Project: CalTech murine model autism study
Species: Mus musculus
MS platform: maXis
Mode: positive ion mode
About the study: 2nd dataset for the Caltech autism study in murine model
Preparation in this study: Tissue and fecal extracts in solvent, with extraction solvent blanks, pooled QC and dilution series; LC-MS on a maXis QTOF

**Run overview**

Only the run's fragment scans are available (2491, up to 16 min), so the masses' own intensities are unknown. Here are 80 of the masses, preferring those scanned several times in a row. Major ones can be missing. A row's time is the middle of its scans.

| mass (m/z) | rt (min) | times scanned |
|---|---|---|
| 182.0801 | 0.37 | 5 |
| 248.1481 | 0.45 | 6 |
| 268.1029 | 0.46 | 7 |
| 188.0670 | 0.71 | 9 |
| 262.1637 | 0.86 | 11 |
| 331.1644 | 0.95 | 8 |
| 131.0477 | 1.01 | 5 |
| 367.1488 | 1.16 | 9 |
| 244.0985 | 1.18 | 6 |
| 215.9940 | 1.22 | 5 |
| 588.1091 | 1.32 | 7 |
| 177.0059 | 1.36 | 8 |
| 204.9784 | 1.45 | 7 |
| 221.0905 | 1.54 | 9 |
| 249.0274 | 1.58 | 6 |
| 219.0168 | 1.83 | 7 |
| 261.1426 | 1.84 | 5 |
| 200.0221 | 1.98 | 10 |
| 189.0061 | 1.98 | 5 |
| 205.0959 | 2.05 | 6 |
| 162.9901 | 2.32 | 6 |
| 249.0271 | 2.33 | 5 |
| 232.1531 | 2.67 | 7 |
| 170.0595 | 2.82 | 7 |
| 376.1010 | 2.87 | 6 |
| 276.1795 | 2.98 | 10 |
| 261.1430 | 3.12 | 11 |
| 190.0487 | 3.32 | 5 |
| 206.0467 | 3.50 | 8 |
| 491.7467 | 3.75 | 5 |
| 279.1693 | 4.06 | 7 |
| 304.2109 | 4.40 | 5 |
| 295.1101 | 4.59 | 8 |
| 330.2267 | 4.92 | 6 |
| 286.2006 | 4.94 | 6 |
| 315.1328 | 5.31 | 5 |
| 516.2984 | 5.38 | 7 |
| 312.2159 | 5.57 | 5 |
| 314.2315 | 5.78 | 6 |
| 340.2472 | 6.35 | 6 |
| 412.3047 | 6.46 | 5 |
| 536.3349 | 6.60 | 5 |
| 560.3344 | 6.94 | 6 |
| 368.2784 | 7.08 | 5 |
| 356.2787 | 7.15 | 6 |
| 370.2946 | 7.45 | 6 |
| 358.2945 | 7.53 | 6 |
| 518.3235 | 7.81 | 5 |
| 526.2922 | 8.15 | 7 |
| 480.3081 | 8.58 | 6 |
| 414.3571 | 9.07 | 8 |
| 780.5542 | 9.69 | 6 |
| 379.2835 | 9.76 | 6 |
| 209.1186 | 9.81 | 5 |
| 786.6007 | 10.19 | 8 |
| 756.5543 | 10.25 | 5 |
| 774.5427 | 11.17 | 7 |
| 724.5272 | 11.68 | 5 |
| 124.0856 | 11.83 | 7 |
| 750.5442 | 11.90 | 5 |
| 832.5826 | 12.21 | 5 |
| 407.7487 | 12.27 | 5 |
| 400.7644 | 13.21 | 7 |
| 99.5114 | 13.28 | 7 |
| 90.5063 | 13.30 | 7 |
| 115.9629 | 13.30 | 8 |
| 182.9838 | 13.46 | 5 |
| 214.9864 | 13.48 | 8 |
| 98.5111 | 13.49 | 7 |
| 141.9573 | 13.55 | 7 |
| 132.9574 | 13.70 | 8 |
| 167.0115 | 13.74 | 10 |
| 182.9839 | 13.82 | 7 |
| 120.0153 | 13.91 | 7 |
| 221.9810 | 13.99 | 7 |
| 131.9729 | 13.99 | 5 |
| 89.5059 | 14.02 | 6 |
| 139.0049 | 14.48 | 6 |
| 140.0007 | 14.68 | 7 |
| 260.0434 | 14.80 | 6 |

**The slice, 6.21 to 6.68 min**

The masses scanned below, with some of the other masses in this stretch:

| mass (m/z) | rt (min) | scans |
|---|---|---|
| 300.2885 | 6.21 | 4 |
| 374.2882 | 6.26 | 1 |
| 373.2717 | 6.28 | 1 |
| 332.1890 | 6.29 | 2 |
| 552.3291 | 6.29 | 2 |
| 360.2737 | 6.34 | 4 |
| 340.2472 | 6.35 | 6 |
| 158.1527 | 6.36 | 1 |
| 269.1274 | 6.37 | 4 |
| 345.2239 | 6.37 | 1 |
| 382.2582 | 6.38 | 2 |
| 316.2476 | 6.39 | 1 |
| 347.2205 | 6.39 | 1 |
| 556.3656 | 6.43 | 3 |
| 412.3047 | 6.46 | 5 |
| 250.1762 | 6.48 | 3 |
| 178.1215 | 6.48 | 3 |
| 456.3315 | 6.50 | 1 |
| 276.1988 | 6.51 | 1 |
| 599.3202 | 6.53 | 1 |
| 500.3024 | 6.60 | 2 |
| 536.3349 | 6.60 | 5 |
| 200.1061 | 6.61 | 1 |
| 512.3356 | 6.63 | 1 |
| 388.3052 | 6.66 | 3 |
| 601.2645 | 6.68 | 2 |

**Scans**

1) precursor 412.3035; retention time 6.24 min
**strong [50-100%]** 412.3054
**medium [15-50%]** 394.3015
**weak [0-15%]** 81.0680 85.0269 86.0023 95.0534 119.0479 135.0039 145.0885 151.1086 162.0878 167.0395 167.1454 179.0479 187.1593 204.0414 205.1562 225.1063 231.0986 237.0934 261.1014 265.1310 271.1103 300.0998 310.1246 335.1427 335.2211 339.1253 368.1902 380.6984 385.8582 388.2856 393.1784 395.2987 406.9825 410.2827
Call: Best ion formula, uncertain: C23H42NO5+. A better scan would help confirm this.

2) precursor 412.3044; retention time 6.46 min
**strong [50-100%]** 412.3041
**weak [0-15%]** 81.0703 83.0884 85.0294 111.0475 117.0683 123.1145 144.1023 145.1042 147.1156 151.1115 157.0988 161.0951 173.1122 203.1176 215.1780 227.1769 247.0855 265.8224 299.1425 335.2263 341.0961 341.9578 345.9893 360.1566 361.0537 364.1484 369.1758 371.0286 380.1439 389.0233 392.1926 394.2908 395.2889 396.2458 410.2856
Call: Best ion formula, uncertain: C23H42NO5+.

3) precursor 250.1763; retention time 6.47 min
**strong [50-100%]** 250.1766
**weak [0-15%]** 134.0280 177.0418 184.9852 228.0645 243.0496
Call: Best ion formula, uncertain: C13H25NNaO2+. Another ion of the same compound would help confirm this.

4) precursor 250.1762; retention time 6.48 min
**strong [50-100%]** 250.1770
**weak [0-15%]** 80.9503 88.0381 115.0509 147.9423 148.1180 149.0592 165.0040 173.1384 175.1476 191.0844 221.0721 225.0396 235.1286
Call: The ion is C13H25NNaO2+. Another ion of the same compound would help confirm this.

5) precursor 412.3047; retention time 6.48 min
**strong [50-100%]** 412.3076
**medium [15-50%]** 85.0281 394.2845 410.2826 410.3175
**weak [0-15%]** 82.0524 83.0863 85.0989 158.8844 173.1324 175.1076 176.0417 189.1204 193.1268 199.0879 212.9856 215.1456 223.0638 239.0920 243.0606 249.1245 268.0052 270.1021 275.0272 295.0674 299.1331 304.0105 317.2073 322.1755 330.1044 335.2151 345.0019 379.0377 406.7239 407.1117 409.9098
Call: Low-mass fragments fit 173.1324 C13H17+, 85.0281 C4H5O2+, 83.0863 C6H11+.

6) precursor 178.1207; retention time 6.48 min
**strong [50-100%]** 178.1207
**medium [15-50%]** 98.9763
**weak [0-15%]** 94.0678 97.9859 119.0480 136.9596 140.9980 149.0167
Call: The ion is C11H16NO+. A better scan would help confirm this.

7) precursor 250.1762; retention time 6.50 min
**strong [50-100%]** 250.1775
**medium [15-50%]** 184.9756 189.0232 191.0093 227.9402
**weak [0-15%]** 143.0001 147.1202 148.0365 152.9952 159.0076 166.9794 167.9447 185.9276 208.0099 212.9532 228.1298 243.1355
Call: The ion is C13H25NNaO2+. Another ion of the same compound would help confirm this. Much of the strong signal is not assigned to this ion.

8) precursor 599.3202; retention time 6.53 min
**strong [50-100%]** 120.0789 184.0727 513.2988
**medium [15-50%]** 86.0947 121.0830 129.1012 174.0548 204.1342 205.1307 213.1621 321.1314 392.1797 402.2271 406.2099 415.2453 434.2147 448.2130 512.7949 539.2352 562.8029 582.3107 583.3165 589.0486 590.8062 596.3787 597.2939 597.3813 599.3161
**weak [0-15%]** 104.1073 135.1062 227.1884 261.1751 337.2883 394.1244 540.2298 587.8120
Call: Low-mass fragments fit 104.1073 C5H14NO+, 86.0947 C5H12N+.

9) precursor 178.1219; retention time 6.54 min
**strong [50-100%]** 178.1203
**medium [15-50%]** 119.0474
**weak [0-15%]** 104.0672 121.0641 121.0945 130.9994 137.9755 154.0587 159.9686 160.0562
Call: Best ion formula, uncertain: C11H16NO+.

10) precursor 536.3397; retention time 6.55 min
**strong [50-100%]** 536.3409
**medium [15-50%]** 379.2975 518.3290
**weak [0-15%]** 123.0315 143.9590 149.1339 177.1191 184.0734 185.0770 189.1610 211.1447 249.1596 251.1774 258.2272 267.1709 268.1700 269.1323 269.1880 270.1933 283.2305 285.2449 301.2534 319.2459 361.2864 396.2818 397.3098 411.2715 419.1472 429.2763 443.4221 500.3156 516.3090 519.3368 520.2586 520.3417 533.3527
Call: Best ion formula, uncertain: C30H50NO5S+. Confidence 0.57.
Annotated peaks: 189.1610 C14H21+; 251.1774 C19H23+; 267.1709 C19H23O+; 269.1880 C19H25O+; 301.2534 C18H37OS+; 361.2864 C27H37+; 411.2715 C27H39OS+; 429.2763 C27H41O2S+; 500.3156 C30H46NO3S+ (2 H2O lost); 518.3290 C30H48NO4S+ (H2O lost); 536.3409 precursor

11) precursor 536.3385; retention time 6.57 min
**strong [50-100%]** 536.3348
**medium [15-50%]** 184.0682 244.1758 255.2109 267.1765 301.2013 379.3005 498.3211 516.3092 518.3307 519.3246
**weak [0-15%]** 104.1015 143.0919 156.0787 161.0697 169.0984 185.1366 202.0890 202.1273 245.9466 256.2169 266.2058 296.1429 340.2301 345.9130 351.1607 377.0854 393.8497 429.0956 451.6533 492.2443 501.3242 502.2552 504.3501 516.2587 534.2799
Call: Best ion formula, uncertain: C26H51NO8P+. A better scan would help confirm this.

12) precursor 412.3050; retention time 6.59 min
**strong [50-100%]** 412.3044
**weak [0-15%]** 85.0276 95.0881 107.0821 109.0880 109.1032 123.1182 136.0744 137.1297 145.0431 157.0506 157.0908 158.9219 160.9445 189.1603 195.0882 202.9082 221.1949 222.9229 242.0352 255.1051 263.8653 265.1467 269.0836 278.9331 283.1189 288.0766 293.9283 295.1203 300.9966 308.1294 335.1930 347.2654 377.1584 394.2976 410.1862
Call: Best ion formula, uncertain: C23H42NO5+.

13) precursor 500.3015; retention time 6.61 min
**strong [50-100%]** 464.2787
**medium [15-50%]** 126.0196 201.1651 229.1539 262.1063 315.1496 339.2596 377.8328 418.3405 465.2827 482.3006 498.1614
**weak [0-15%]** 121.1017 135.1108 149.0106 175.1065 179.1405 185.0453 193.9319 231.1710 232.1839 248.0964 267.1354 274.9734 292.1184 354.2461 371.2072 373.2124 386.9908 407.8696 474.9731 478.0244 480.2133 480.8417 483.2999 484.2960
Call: Best ion formula, uncertain: C26H46NO6S+.

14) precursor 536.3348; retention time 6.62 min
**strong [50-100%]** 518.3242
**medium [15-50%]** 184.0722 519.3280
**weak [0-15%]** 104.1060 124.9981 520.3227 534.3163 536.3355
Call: C26H51NO8P+; most likely C26H50NO8P as [M+H]+. No structure assigned. Confidence 0.79. Likely class: Glycerophospholipids.
Annotated peaks: 104.1060 C5H14NO+; 184.0722 C5H15NO4P+; 518.3242 C26H49NO7P+ (H2O lost); 536.3355 precursor

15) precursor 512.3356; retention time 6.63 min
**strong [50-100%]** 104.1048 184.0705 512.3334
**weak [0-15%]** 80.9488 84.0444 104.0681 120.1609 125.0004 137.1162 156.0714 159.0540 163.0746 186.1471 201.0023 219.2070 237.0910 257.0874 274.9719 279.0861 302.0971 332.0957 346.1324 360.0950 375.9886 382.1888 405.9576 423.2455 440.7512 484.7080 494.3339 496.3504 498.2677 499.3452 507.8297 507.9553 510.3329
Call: Best ion formula, uncertain: C24H51NO8P+.

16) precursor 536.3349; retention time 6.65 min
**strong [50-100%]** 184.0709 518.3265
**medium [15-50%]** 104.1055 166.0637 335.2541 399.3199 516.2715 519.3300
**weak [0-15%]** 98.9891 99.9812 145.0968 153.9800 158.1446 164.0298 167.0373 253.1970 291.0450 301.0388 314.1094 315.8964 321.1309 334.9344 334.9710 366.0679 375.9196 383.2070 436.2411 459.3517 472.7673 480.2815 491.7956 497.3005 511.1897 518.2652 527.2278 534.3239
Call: Best ion formula, uncertain: C26H51NO8P+. A better scan would help confirm this.

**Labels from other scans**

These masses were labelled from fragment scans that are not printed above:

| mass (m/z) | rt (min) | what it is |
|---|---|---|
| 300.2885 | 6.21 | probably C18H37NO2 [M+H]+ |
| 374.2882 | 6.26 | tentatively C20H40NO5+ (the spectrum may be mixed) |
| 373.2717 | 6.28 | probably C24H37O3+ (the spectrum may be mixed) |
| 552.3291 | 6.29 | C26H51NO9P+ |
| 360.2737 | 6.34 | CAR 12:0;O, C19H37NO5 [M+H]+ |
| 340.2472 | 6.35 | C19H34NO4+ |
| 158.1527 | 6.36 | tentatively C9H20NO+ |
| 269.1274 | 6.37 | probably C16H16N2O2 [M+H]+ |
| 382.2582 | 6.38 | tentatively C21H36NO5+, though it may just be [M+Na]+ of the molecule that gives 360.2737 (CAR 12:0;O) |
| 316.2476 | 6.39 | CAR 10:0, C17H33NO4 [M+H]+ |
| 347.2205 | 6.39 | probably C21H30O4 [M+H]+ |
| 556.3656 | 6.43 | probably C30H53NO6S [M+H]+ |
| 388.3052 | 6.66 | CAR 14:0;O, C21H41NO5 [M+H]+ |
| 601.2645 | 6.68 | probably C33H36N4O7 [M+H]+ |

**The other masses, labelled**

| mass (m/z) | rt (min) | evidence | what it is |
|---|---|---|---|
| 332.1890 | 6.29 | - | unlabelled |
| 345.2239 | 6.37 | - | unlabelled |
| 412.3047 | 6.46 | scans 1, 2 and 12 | tentatively C23H42NO5+ |
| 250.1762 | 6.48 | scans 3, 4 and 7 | tentatively C13H25NNaO2+ |
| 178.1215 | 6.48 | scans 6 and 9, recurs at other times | probably C11H16NO+ (perhaps background, or a peak's tail) |
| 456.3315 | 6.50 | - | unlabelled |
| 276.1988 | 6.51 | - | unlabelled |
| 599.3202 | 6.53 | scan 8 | unlabelled |
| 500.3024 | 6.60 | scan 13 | tentatively C26H46NO6S+ |
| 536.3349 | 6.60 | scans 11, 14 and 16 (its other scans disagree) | probably C26H50NO8P [M+H]+ |
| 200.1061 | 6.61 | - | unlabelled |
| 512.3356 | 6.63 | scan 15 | tentatively C24H51NO8P+ |